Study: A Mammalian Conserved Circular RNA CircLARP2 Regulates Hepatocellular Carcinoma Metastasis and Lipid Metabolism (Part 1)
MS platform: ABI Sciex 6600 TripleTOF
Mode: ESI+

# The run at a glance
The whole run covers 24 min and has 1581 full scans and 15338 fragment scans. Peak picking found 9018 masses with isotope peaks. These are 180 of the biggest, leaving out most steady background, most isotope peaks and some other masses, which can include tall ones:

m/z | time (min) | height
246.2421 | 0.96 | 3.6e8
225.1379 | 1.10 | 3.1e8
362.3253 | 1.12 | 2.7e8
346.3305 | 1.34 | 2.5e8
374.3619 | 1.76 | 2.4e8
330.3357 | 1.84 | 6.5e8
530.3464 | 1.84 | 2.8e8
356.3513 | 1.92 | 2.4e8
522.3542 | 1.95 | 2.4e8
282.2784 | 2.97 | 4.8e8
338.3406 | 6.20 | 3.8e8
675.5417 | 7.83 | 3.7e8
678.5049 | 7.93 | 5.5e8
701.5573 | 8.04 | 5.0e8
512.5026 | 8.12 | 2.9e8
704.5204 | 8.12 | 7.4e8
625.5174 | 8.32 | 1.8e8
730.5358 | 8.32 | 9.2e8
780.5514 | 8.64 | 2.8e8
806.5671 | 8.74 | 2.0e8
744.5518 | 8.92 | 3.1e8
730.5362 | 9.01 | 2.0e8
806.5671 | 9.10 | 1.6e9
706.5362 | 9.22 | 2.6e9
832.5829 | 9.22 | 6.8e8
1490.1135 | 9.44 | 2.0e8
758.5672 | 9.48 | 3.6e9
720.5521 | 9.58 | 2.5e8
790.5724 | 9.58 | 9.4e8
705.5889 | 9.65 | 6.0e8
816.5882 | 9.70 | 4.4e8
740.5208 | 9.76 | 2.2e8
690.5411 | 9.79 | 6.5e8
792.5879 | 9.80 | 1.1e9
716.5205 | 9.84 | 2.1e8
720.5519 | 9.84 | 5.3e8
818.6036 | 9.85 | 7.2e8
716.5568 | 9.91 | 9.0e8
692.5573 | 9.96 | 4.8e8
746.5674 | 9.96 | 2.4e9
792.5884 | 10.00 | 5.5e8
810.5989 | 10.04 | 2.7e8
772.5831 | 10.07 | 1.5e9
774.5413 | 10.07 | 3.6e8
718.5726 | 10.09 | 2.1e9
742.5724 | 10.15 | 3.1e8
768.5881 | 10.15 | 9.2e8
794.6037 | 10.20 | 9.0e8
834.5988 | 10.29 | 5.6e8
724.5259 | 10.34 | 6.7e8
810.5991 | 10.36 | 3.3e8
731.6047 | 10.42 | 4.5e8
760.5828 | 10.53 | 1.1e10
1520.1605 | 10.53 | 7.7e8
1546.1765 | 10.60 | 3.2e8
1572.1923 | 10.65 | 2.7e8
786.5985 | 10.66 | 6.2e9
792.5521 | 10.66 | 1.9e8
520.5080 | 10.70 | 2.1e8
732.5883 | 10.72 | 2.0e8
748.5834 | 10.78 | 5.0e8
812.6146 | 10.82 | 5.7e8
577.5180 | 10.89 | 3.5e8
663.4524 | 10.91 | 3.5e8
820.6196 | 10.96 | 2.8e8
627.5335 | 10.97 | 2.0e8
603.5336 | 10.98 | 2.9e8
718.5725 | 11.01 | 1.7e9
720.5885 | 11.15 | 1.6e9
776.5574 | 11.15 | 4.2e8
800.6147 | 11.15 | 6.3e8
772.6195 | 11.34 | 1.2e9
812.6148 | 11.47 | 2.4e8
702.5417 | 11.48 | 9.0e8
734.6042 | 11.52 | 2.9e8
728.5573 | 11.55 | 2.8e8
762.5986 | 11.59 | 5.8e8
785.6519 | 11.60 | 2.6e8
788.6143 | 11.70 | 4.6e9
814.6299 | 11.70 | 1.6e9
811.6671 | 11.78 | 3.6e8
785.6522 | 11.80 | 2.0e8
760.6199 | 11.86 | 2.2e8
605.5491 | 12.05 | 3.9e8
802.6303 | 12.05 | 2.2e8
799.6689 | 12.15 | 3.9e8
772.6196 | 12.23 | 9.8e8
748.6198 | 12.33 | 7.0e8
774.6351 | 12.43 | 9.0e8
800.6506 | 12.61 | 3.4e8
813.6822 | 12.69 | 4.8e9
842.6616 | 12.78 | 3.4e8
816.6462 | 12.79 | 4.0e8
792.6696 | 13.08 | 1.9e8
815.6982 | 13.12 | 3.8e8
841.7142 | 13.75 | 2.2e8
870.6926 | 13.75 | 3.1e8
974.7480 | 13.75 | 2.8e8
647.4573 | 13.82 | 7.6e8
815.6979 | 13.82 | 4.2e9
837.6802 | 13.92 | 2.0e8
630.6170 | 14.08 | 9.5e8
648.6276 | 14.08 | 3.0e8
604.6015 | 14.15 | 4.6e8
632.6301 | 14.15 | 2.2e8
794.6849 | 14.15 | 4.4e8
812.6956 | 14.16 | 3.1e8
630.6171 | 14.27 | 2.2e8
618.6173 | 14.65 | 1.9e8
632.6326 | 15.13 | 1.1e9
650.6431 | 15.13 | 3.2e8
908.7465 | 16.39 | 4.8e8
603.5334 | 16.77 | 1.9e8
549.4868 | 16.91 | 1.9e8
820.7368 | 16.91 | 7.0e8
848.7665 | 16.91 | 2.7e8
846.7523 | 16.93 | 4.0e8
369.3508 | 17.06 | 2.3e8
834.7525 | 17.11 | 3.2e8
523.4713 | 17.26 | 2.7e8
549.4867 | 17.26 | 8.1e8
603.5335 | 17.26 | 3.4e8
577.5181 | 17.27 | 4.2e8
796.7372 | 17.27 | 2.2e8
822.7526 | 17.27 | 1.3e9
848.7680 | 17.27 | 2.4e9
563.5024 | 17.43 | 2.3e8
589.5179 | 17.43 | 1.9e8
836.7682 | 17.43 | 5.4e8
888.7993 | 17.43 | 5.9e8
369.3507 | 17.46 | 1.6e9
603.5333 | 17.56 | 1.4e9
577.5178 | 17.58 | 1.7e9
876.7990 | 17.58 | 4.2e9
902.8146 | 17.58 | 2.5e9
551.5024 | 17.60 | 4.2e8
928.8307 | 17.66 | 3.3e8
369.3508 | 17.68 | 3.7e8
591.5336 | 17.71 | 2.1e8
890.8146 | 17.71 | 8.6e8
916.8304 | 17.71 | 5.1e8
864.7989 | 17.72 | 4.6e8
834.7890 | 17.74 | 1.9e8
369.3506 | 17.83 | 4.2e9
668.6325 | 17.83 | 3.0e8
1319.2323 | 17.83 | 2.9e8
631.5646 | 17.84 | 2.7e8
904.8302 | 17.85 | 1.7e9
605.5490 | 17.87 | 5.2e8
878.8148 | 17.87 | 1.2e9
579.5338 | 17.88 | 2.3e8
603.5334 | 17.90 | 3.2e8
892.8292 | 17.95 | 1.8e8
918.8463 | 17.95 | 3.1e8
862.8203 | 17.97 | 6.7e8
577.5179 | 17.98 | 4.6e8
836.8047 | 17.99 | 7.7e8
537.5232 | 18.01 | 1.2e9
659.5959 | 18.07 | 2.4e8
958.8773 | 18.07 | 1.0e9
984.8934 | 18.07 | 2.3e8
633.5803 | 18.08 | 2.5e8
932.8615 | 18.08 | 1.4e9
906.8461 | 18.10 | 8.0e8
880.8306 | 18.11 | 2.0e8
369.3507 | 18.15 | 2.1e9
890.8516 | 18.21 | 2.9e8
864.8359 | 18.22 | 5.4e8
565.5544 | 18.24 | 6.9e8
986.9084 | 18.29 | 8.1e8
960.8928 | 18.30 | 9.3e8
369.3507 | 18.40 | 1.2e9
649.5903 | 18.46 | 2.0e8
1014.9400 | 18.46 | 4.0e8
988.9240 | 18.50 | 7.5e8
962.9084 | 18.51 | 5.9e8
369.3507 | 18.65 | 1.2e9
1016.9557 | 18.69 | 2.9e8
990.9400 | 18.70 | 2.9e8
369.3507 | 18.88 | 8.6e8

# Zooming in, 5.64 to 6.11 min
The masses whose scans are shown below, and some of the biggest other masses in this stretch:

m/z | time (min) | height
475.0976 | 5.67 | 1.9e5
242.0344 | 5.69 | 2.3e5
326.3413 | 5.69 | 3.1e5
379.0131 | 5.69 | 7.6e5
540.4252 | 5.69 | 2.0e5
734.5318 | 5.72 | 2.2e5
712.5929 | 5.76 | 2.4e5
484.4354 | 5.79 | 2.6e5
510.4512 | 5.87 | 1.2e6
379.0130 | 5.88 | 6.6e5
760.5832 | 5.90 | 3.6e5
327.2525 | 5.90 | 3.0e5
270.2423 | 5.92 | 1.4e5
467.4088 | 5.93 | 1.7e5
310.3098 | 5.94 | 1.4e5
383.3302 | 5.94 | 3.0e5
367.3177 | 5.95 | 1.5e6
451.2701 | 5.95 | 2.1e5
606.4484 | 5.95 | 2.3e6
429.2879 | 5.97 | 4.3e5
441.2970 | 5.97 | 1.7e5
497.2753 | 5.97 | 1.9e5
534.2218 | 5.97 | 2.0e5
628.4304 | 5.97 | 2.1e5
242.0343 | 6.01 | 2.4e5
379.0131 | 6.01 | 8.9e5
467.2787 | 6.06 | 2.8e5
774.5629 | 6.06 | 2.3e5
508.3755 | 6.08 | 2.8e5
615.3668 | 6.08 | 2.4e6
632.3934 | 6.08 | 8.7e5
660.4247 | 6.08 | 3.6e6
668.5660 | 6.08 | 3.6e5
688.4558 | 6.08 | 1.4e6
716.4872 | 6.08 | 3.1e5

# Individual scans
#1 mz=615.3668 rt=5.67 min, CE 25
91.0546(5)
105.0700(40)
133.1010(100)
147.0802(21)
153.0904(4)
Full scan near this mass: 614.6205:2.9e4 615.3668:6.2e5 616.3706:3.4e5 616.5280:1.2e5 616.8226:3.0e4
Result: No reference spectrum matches. Formula: undetermined. Small ions: 147.0802 C10H11O+, 133.1010 C10H13+, 105.0700 C8H9+, 91.0546 C7H7+.

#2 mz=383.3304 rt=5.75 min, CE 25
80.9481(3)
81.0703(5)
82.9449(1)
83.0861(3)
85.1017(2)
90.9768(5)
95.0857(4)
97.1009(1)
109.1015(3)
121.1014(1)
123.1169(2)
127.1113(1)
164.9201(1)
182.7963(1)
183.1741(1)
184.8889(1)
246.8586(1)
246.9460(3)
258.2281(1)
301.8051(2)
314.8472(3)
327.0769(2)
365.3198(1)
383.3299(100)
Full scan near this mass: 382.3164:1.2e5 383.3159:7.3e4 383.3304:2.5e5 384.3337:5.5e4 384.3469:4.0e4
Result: Best ion formula, uncertain: C27H43O+. The call may need more than this one scan. Confidence 0.84.
Structure candidates, most likely first: 3,5-cholestadien-7-one, CC(C)CCCC(C)C1CCC2C3C(=O)C=C4C=CCCC4(C)C3CCC12C as [M+H]+ 0.27; CC(C)CCCC(C)C1CCC2C3=CC=C4CC(=O)CCC4(C)C3CCC21C as [M+H]+ 0.09; 7-Oxocholesterol, CC(C)CCCC(C)C1CCC2C3C(=O)C=C4CC(O)CCC4(C)C3CCC12C as [M+H-H2O]+ 0.04; CC(C)CCCC(C)C1CCC2C3C(C=O)=C4C=CCCC4(C)C3CCC12C as [M+H]+ 0.03; other 0.57

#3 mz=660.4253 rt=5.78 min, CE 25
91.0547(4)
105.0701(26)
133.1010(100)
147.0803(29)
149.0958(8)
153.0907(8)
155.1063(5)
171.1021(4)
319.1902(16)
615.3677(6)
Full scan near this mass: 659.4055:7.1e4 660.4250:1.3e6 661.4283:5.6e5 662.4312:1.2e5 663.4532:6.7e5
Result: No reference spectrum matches. Formula candidates: C41H58NO6+, score 0.62. Small ions: 149.0958 C10H13O+, 133.1010 C10H13+, 105.0701 C8H9+.

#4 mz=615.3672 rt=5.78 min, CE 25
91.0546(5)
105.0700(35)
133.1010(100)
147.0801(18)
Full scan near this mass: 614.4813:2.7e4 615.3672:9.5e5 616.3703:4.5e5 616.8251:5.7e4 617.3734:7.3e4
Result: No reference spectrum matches. Formula candidates: C39H51O6+, score 0.78. Top candidate: [M+H]+ of C39H50O6. Small ions: 147.0801 C10H11O+, 133.1010 C10H13+, 105.0700 C8H9+.

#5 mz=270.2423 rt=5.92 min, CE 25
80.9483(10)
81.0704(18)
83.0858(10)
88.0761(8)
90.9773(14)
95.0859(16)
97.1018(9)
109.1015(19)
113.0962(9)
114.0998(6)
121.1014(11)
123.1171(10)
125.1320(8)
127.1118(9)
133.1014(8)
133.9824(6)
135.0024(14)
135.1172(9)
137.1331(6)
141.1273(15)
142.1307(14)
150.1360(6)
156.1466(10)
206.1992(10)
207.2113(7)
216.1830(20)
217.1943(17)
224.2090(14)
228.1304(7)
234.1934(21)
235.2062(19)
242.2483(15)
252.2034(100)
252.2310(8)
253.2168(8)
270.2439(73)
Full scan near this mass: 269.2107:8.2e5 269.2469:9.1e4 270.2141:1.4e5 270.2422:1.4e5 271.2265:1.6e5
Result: Best ion formula, uncertain: C16H32NO2+. The spectrum may be mixed.

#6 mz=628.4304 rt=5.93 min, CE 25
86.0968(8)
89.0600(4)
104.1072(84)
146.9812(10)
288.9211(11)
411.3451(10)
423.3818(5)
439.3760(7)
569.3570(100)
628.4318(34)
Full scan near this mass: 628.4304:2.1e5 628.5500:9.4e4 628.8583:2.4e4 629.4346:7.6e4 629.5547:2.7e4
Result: Probably LPC 24:1, C32H64NO7P, as [M+Na]+. Confidence 0.86.

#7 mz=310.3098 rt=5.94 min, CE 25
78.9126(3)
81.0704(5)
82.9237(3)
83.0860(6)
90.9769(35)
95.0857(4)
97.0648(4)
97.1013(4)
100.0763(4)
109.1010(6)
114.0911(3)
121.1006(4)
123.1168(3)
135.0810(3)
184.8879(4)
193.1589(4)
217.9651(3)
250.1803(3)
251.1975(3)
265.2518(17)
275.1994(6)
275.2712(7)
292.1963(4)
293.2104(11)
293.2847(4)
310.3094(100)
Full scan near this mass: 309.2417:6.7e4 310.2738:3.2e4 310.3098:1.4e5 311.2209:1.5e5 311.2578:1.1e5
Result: Best ion formula, uncertain: C20H40NO+. The call may need more than this one scan.

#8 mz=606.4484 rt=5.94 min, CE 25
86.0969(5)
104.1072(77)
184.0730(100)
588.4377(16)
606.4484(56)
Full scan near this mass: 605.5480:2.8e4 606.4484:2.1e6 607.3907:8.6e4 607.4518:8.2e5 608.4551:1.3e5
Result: Appears at about the same time as scan 6, and together they fit one molecule, C32H64NO7P, as [M+Na]+ there and [M+H]+ here. lysophosphatidylcholine; LPC 24:1; C32H64NO7P; [M+H]+.

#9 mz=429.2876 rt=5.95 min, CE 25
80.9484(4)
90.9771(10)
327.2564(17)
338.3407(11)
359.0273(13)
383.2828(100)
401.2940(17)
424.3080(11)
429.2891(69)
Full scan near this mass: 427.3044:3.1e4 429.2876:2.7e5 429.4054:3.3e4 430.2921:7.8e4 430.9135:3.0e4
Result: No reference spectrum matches. Formula: undetermined. Losses from the precursor: CO to 401.2940, CH2O2 to 383.2828.

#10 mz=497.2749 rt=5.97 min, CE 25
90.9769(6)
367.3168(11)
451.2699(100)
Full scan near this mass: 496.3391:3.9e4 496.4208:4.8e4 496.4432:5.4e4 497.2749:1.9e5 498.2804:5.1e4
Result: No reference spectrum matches. Formula candidates: C27H37N4O5+, score 0.42. Losses from the precursor: CH2O2 to 451.2699.

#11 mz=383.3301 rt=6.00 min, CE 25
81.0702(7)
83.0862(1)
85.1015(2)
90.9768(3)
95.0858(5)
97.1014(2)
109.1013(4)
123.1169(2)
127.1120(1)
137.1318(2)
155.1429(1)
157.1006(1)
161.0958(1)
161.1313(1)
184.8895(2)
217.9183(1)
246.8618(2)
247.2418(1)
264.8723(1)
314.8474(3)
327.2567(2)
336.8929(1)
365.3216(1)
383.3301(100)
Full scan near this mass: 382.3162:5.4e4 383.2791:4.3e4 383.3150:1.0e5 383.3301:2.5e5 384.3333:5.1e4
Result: Best ion formula, uncertain: C27H43O+. The call may need more than this one scan. Confidence 0.72.
Structure candidates for C27H42O [M+H]+, most likely first: 3,5-cholestadien-7-one, CC(C)CCCC(C)C1CCC2C3C(=O)C=C4C=CCCC4(C)C3CCC12C 0.23; CC(C)CCCC(C)C1CCC2C3=CC=C4CC(=O)CCC4(C)C3CCC21C 0.06; CC(C)CCCC(C)C1CCC2C3C(C=O)=C4C=CCCC4(C)C3CCC12C 0.05; CC1=C(C#CC2=CCCC3(C)C2CCC3C(C)CCCC(C)C)CC(O)CC1 0.04; other 0.62

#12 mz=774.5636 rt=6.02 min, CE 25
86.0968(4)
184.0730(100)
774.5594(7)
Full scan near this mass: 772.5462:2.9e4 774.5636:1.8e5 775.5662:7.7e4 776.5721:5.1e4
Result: Probably PC 34:2;O, C42H80NO9P, as [M+H]+. Confidence 0.86.

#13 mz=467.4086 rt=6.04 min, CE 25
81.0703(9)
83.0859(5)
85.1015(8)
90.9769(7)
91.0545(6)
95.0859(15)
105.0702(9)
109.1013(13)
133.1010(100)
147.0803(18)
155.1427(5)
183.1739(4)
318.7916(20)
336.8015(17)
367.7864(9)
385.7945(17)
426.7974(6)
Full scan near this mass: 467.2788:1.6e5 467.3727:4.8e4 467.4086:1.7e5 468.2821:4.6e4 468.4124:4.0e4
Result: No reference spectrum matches. Formula candidates: C29H55O4+, score 0.82. Top candidate: [M+H]+ of C29H54O4. Small ions: 133.1010 C10H13+, 109.1013 C8H13+, 105.0702 C8H9+, 95.0859 C7H11+, 81.0703 C6H9+. The spectrum may be mixed.

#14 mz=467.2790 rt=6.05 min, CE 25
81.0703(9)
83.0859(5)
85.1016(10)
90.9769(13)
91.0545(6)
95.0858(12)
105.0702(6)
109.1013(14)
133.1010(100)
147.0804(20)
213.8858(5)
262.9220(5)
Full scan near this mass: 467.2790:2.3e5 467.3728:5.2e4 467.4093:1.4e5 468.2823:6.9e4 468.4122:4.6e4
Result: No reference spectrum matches. Formula candidates: C29H39O5+, score 0.56. Small ions: 133.1010 C10H13+, 109.1013 C8H13+, 95.0858 C7H11+, 85.1016 C6H13+, 81.0703 C6H9+.

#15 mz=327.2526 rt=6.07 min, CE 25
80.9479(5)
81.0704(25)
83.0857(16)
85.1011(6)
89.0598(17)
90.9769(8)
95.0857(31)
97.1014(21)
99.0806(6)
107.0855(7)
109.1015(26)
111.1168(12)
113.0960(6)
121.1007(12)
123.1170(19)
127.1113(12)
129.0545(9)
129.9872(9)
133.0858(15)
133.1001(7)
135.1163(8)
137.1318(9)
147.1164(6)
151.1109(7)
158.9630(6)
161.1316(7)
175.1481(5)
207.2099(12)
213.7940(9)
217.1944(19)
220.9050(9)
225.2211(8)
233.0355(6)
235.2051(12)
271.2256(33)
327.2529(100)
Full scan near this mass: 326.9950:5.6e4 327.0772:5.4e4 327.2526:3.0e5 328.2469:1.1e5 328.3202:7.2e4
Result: Composition C19H35O4+; not identified further. Confidence 0.99.

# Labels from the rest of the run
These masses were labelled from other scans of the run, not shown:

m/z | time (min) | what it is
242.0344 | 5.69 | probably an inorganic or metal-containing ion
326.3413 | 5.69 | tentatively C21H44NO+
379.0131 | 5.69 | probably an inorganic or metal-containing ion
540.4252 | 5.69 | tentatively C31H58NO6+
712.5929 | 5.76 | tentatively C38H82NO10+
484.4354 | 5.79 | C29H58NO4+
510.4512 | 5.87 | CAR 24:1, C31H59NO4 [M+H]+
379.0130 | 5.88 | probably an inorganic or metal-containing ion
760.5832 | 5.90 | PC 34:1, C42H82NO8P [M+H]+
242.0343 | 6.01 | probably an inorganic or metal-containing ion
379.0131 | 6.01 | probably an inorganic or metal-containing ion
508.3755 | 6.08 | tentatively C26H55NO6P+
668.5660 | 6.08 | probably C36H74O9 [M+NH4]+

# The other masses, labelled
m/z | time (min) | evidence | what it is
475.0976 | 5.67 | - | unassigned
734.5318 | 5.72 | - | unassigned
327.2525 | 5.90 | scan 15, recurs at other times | C19H35O4+ (perhaps background, or a peak's tail)
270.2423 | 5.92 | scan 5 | tentatively C16H32NO2+ (the spectrum may be mixed)
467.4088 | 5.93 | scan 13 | unassigned
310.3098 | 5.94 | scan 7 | tentatively C20H40NO+
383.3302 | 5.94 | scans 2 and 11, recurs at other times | tentatively C27H43O+ (perhaps background, or a peak's tail)
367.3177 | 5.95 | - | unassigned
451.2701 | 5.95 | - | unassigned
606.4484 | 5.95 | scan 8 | LPC 24:1, C32H64NO7P [M+H]+
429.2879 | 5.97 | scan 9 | unassigned
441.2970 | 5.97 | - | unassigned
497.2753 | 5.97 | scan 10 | unassigned
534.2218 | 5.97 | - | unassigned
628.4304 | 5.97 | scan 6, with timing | probably [M+Na]+ of the molecule that gives 606.4484 (LPC 24:1)
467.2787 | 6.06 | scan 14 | unassigned
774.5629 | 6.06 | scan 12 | likely PC 34:2;O, C42H80NO9P [M+H]+
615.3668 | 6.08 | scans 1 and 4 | unassigned
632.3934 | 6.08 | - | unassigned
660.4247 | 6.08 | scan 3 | unassigned
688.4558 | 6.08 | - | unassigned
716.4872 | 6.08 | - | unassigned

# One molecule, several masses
- At 5.95 min, 2 masses probably come from one molecule, LPC 24:1 (C32H64NO7P): 606.4484 [M+H]+ and 628.4304 [M+Na]+.